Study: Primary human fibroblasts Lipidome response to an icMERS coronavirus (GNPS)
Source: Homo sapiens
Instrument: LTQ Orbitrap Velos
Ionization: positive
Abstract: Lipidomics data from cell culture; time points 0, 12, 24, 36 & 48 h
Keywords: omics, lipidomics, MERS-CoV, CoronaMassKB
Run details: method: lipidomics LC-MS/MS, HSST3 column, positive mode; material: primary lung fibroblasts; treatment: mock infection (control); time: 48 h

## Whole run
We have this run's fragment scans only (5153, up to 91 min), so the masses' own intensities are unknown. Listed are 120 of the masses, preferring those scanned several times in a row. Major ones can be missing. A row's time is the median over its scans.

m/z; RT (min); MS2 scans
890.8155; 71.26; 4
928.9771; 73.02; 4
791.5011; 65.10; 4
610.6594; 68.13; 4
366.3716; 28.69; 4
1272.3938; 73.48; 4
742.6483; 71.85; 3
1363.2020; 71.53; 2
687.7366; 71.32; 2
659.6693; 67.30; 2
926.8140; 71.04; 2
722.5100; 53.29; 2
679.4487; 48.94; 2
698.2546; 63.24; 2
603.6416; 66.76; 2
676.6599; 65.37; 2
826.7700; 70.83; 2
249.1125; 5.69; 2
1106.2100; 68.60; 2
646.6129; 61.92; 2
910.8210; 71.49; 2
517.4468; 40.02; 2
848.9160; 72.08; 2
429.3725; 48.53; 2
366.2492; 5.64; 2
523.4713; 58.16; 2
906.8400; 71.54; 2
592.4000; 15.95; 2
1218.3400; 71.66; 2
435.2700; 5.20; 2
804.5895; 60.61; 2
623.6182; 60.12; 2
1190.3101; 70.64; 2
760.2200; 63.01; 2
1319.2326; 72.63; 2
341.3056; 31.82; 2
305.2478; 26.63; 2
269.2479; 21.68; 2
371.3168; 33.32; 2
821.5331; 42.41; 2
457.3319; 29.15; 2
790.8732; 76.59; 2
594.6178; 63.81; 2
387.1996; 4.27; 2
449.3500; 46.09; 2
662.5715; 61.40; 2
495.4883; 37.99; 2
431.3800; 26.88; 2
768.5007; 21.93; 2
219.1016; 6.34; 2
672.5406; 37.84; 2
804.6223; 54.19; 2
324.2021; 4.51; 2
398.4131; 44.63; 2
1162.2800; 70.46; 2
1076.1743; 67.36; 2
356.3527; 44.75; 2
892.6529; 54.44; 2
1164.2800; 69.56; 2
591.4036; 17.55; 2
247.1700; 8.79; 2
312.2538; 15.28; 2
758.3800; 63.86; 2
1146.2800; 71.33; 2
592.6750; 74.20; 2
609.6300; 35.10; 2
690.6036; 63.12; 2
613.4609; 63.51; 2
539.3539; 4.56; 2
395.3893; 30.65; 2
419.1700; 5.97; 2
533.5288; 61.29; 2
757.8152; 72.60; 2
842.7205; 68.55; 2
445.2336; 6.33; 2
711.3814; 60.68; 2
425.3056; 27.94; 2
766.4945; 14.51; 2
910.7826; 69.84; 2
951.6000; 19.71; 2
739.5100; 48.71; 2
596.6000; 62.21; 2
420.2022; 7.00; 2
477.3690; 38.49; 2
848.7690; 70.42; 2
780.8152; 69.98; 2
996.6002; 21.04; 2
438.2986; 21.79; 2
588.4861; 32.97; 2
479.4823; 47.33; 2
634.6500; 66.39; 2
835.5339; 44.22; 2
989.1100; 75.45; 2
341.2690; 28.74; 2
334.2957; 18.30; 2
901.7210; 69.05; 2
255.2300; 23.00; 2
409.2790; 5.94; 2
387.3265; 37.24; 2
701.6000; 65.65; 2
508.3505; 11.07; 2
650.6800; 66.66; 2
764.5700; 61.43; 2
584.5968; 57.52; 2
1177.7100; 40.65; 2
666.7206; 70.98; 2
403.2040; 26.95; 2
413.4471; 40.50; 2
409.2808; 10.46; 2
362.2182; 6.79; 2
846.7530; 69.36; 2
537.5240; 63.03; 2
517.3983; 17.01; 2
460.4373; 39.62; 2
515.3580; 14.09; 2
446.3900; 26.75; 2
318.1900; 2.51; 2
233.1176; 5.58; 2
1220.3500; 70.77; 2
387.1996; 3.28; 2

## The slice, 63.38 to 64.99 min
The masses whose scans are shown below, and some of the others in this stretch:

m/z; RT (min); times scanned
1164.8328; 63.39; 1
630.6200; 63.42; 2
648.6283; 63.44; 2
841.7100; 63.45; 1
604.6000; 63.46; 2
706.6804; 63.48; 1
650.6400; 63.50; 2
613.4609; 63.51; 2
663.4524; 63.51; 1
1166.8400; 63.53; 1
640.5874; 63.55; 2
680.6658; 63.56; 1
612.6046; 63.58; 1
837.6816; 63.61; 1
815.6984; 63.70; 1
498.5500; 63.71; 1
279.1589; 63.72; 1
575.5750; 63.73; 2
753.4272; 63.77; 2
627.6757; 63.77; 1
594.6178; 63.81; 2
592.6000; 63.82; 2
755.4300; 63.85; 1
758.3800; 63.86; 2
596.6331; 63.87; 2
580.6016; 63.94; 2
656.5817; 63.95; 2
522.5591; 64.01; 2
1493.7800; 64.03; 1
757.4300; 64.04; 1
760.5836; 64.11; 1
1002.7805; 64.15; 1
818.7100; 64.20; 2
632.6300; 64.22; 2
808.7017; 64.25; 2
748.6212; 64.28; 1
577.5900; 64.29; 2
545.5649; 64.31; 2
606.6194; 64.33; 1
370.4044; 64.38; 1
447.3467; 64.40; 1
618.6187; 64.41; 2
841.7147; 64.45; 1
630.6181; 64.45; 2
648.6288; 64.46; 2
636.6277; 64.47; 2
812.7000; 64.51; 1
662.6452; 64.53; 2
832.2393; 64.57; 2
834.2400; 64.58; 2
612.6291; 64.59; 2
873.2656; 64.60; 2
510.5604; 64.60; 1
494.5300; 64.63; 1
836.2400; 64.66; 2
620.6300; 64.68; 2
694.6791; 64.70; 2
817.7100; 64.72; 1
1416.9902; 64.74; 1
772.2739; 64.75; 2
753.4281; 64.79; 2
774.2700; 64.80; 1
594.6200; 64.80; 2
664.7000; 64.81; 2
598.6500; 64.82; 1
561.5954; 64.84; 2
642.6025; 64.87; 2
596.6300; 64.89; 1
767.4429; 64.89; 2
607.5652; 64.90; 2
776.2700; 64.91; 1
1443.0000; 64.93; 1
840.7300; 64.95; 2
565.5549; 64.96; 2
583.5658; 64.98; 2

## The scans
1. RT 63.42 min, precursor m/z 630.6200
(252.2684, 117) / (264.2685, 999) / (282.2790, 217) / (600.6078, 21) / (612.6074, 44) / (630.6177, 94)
Composition C42H80NO2+; not identified further. Likely class: Sphingolipids.
Fragment ions: 252.2684 C17H34N+; 264.2685 C18H34N+; 282.2790 C18H36NO+; 612.6074 C42H78NO+; 630.6177 C42H80NO2+ (precursor)

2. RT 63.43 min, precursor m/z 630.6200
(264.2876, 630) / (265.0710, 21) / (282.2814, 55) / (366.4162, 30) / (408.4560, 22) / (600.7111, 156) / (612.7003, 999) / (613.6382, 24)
Composition C42H80NO2+; not identified further. A better scan would help confirm this. Some main peaks are unassigned, so the spectrum may be mixed.

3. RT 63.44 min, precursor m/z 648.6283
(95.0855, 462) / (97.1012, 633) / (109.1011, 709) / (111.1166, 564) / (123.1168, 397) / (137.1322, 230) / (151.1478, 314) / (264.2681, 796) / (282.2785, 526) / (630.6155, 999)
Fragments are those of a ceramide. Mass fits Cer 18:1;O2/24:1, C42H81NO3, as [M+H]+.
Fragment ions: 95.0855 C7H11+; 97.1012 C7H13+; 109.1011 C8H13+; 111.1166 C8H15+; 123.1168 C9H15+; 137.1322 C10H17+; 151.1478 C11H19+; 264.2681 C18H34N+; 282.2785 C18H36NO+; 630.6155 C42H80NO2+

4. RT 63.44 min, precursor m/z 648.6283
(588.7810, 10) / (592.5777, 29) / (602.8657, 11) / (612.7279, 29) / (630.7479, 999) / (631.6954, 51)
Composition C42H82NO3+; not identified further. Another ion of the same compound would help confirm this. Some main peaks are unassigned, so the spectrum may be mixed.

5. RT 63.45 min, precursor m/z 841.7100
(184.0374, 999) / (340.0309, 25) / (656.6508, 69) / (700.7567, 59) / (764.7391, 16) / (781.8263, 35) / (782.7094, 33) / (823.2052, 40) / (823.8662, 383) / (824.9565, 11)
A weak lead: SM 44:2;O2, C49H97N2O6P, [M+H]+. A better scan would help confirm this.
Fragment ions: 184.0374 C4H11NO5P+

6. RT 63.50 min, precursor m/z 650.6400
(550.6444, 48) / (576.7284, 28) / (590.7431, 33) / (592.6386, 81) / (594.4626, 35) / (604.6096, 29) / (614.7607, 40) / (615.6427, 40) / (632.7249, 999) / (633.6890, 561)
Best ion formula, uncertain: C42H84NO3+. A better scan would help confirm this. Some main peaks are unassigned, so the spectrum may be mixed.

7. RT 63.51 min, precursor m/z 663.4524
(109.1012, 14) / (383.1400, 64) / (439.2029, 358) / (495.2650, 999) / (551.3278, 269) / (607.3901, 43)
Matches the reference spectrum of Tris(2,4-di-tert-butylphenyl)phosphate. Formula C42H63O4P, ion [M+H]+, structure CC(C)(C)c1ccc(OP(=O)(Oc2ccc(C(C)(C)C)cc2C(C)(C)C)Oc2ccc(C(C)(C)C)cc2C(C)(C)C)c(C(C)(C)C)c1.
Fragment ions: 383.1400 C22H24O4P+; 439.2029 C26H32O4P+; 495.2650 C30H40O4P+; 551.3278 C34H48O4P+; 607.3901 C38H56O4P+

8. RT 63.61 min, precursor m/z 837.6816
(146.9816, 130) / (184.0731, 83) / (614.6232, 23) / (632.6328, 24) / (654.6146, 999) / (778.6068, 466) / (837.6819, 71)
Probably SM 42:1;O2, C47H95N2O6P, as [M+Na]+.
Fragment ions: 146.9816 C2H5NaO4P+; 778.6068 C44H86NNaO6P+; 837.6819 C47H95N2NaO6P+ (precursor)

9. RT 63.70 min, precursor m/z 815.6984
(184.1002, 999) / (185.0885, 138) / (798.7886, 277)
Probably SM 42:1;O2, C47H95N2O6P, as [M+H]+.

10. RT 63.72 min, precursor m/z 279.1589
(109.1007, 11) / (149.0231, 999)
C16H23O4+; most likely C16H22O4 as [M+H]+. No structure assigned.
Fragment ions: 149.0231 C8H5O3+

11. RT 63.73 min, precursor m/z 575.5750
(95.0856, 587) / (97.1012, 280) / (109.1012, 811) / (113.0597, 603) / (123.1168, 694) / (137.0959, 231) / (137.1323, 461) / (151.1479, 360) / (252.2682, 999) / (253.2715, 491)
Best ion formula, uncertain: C39H75O2+.
Fragment ions: 95.0856 C7H11+; 97.1012 C7H13+; 109.1012 C8H13+; 113.0597 C6H9O2+; 123.1168 C9H15+; 137.0959 C9H13O+; 137.1323 C10H17+; 151.1479 C11H19+

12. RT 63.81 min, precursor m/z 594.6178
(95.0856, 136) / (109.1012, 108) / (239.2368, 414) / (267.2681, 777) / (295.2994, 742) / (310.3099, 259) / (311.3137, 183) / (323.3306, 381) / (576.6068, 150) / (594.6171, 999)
Formula C39H79NO2 ([M+H]+), rings plus double bonds: 1. No structure assigned.
Fragment ions: 95.0856 C7H11+; 109.1012 C8H13+; 239.2368 C16H31O+; 267.2681 C18H35O+; 295.2994 C20H39O+; 310.3099 C20H40NO+; 323.3306 C22H43O+; 576.6068 C39H78NO+; 594.6171 C39H80NO2+ (precursor)

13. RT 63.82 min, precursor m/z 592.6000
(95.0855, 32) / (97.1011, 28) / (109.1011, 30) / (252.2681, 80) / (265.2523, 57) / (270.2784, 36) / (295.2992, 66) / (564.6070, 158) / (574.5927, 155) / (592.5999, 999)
Composition C39H78NO2+; not identified further.
Fragment ions: 95.0855 C7H11+; 97.1011 C7H13+; 109.1011 C8H13+; 252.2681 C17H34N+; 265.2523 C18H33O+; 270.2784 C17H36NO+; 295.2992 C20H39O+; 564.6070 C38H78NO+; 574.5927 C39H76NO+; 592.5999 C39H78NO2+ (precursor)

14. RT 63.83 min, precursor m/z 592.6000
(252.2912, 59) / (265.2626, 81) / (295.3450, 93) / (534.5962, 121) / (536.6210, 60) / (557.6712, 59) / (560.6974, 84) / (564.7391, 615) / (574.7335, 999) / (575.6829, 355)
Composition C39H78NO2+; not identified further. A better scan would help confirm this.

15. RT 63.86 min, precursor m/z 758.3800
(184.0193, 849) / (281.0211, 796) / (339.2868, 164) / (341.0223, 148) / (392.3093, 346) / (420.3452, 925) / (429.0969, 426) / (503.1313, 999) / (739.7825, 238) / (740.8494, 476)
Best ion formula, uncertain: C38H56N5O9S+.
Candidates for C38H55N5O9S [M+H]+, with the chance of each: Vaniprevir, CCC1CC1(NC(=O)C1CC2CN1C(=O)C(C(C)(C)C)N=C(O)OCC(C)(C)CCCCc1cccc3c1CN(C3)C(=O)O2)C(=O)NS(=O)(=O)C1CC1 (0.47); not listed (0.53)

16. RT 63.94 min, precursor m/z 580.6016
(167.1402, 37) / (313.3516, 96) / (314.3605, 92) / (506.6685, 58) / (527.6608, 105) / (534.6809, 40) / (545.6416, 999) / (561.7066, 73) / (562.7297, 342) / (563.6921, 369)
Best ion formula, uncertain: C38H78NO2+. A better scan would help confirm this. Some main peaks are unassigned, so the spectrum may be mixed.

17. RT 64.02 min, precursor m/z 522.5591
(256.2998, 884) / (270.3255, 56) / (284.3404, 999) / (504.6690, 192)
Best ion formula, uncertain: C35H72NO+.

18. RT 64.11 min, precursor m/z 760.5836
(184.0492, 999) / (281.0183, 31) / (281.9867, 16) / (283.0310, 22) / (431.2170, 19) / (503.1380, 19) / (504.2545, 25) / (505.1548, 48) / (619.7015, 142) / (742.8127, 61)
Best ion formula, uncertain: C42H83NO8P+. Likely class: Glycerophospholipids.

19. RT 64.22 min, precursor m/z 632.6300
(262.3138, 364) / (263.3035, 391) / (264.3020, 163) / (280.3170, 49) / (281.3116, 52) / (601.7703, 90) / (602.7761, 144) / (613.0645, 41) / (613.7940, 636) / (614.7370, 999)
Best ion formula, uncertain: C42H82NO2+. A better scan would help confirm this.

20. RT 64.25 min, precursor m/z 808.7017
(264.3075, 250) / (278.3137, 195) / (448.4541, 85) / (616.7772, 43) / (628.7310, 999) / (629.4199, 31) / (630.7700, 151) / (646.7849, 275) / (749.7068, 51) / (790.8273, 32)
Best ion formula, uncertain: C49H94NO7+. A better scan would help confirm this. Some main peaks are unassigned, so the spectrum may be mixed.

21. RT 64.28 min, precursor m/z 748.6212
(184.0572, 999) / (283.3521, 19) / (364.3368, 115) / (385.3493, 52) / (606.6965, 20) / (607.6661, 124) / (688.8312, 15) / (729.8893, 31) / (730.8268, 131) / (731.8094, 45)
Best ion formula, uncertain: C42H87NO7P+. A better scan would help confirm this.

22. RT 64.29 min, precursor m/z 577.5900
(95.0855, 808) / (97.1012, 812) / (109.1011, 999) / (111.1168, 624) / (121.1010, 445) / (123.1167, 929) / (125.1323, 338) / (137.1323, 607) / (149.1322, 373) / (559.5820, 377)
C39H77O2+; most likely C39H76O2 as [M+H]+. No structure assigned.
Fragment ions: 95.0855 C7H11+; 97.1012 C7H13+; 109.1011 C8H13+; 111.1168 C8H15+; 121.1010 C9H13+; 123.1167 C9H15+; 125.1323 C9H17+; 137.1323 C10H17+; 149.1322 C11H17+; 559.5820 C39H75O+

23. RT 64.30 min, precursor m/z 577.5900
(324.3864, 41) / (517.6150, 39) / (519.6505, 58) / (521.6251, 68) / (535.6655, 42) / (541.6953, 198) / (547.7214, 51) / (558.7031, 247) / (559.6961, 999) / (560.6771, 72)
Best ion formula, uncertain: C39H77O2+. A better scan would help confirm this.

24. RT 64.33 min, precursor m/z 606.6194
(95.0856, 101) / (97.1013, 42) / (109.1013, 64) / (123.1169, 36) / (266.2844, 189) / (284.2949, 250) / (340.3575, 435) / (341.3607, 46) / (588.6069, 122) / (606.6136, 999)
A weak lead: Cer 40:0;O2, C40H81NO3, [M+H-H2O]+.
Fragment ions: 95.0856 C7H11+; 97.1013 C7H13+; 109.1013 C8H13+; 123.1169 C9H15+; 266.2844 C18H36N+; 284.2949 C18H38NO+; 340.3575 C22H46NO+; 588.6069 C40H78NO+; 606.6136 C40H80NO2+ (precursor)

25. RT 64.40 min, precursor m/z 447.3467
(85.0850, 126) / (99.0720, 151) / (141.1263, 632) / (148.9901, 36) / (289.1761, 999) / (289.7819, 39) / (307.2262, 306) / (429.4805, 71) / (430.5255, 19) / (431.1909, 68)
Best ion formula, uncertain: C28H47O4+.

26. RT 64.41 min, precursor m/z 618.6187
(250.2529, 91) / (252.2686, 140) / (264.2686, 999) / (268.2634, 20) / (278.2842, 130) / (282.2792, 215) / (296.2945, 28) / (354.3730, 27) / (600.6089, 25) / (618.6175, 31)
Cer 18:1;O2/23:0, C41H81NO3, [M+H-H2O]+; ceramide by its class-specific fragments.
Fragment ions: 250.2529 C17H32N+; 252.2686 C17H34N+; 264.2686 C18H34N+; 278.2842 C19H36N+; 282.2792 C18H36NO+; 618.6175 C41H80NO2+ (precursor)

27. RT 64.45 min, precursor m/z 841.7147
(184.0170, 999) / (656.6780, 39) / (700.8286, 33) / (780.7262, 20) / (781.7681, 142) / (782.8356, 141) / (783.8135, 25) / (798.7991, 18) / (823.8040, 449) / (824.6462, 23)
Probably SM 44:2;O2, C49H97N2O6P, as [M+H]+. A better scan would help confirm this.
Fragment ions: 184.0170 C7H7NO3P+

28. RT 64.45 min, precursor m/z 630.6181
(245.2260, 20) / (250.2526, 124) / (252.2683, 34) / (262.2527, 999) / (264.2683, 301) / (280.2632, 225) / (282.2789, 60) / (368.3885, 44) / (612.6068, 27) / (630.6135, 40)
Cer 42:2;O2, C42H81NO3, [M+H-H2O]+; ceramide by its class-specific fragments. Only the total of carbons and double bonds is known.
Fragment ions: 250.2526 C17H32N+; 262.2527 C18H32N+; 264.2683 C18H34N+; 280.2632 C18H34NO+; 282.2789 C18H36NO+; 368.3885 C24H50NO+; 630.6135 C42H80NO2+ (precursor)

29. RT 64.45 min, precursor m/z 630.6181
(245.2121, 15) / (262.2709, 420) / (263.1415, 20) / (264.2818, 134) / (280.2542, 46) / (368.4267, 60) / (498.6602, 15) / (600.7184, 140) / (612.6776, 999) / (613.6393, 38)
Composition C42H80NO2+; not identified further. A better scan would help confirm this. Some main peaks are unassigned, so the spectrum may be mixed.

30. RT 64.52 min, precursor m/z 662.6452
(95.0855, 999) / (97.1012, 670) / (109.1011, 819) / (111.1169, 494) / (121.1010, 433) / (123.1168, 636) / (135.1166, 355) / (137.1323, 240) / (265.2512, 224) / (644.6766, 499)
Lipid Cer 43:2;O2 (C43H83NO3, [M+H]+); chains and positions are not fixed.
Fragment ions: 95.0855 C7H11+; 97.1012 C7H13+; 109.1011 C8H13+; 111.1169 C8H15+; 121.1010 C9H13+; 123.1168 C9H15+; 135.1166 C10H15+; 137.1323 C10H17+; 265.2512 C18H33O+

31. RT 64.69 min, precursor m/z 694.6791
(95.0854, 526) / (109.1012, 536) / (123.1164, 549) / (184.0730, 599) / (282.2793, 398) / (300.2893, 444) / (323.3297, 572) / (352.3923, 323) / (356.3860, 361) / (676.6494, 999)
Low-mass fragments fit 123.1164 C9H15+, 109.1012 C8H13+, 95.0854 C7H11+.

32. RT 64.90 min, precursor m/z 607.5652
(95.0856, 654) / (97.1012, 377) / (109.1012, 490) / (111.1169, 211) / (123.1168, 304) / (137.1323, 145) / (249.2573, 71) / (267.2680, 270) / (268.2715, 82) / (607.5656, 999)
Composition C39H75O4+; not identified further. Likely class: Glycerolipids.
Fragment ions: 95.0856 C7H11+; 97.1012 C7H13+; 109.1012 C8H13+; 111.1169 C8H15+; 123.1168 C9H15+; 137.1323 C10H17+; 249.2573 C18H33+; 267.2680 C18H35O+; 607.5656 C39H75O4+ (precursor)

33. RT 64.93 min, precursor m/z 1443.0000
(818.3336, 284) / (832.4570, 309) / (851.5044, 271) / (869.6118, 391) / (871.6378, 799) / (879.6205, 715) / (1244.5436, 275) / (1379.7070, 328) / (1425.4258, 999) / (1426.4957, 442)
Best ion formula, uncertain: C79H146NO17P2+. A better scan would help confirm this. Some main peaks are unassigned, so the spectrum may be mixed.

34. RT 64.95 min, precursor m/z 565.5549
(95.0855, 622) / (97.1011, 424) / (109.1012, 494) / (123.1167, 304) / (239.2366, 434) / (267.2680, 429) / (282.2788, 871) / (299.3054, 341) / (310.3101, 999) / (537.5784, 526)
Low-mass fragments fit 123.1167 C9H15+, 109.1012 C8H13+, 97.1011 C7H13+, 95.0855 C7H11+.

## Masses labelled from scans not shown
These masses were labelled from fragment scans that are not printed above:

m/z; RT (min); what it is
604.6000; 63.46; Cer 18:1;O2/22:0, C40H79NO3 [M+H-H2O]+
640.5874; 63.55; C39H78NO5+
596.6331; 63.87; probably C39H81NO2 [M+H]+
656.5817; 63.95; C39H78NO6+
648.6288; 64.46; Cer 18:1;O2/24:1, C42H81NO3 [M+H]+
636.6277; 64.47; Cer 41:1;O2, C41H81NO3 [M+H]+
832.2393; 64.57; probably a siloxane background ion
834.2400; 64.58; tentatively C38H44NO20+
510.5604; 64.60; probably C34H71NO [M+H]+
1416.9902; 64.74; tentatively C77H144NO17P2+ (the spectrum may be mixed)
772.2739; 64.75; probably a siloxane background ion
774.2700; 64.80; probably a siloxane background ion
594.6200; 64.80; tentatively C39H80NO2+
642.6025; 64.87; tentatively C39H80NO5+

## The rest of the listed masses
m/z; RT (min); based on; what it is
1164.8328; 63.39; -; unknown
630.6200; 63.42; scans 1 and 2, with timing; probably [M+H-H2O]+ of the molecule that gives 648.6283 (Cer 18:1;O2/24:1)
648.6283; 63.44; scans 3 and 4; Cer 18:1;O2/24:1, C42H81NO3 [M+H]+
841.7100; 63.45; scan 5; tentatively SM 44:2;O2, C49H97N2O6P [M+H]+
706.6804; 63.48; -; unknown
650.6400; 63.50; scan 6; tentatively C42H84NO3+ (the spectrum may be mixed)
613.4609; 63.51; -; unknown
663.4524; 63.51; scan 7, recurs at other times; putatively Tris(2,4-di-tert-butylphenyl)phosphate, C42H63O4P [M+H]+, usually a lab contaminant (perhaps background, or a peak's tail)
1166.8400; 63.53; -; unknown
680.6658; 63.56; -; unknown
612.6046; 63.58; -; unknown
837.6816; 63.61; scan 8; likely SM 42:1;O2, C47H95N2O6P [M+Na]+
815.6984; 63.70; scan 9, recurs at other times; likely SM 42:1;O2, C47H95N2O6P [M+H]+ (perhaps background, or a peak's tail)
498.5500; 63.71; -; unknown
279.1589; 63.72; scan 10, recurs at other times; probably C16H22O4 [M+H]+ (perhaps background, or a peak's tail)
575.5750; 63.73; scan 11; tentatively C39H75O2+
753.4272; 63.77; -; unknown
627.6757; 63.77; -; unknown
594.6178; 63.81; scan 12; probably C39H79NO2 [M+H]+
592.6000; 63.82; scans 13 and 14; C39H78NO2+
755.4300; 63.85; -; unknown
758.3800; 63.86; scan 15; tentatively C38H56N5O9S+
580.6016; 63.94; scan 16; tentatively C38H78NO2+ (the spectrum may be mixed)
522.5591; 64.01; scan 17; tentatively C35H72NO+
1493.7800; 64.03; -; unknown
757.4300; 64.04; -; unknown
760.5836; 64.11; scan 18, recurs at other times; tentatively C42H83NO8P+ (perhaps background, or a peak's tail)
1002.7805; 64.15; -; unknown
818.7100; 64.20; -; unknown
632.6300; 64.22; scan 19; tentatively C42H82NO2+
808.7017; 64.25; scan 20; tentatively C49H94NO7+ (the spectrum may be mixed)
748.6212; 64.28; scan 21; tentatively C42H87NO7P+
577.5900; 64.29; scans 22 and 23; probably C39H76O2 [M+H]+
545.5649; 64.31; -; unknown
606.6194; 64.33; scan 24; tentatively Cer 40:0;O2, C40H81NO3 [M+H-H2O]+
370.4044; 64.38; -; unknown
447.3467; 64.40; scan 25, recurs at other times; tentatively C28H47O4+ (perhaps background, or a peak's tail)
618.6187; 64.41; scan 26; Cer 18:1;O2/23:0, C41H81NO3 [M+H-H2O]+
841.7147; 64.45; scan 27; likely SM 44:2;O2, C49H97N2O6P [M+H]+
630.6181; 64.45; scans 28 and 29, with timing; probably [M+H-H2O]+ of the molecule that gives 648.6288 (Cer 18:1;O2/24:1)
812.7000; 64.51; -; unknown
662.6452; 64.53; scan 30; Cer 43:2;O2, C43H83NO3 [M+H]+
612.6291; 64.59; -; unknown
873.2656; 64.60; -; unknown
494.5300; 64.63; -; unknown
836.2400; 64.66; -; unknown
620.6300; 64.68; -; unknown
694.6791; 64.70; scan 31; unknown
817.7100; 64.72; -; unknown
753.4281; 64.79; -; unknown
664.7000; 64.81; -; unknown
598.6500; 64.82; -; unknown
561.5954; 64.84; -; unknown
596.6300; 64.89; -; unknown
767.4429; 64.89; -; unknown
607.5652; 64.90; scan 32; C39H75O4+
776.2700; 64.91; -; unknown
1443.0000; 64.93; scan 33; tentatively C79H146NO17P2+ (the spectrum may be mixed)
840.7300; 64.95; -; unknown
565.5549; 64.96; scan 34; unknown
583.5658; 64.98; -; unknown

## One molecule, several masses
- At 63.44 min, 2 masses probably come from one molecule, Cer 18:1;O2/24:1 (C42H81NO3): 648.6283 [M+H]+ and 630.6200 [M+H-H2O]+.
- At 64.46 min, 2 masses probably come from one molecule, Cer 18:1;O2/24:1 (C42H81NO3): 648.6288 [M+H]+ and 630.6181 [M+H-H2O]+.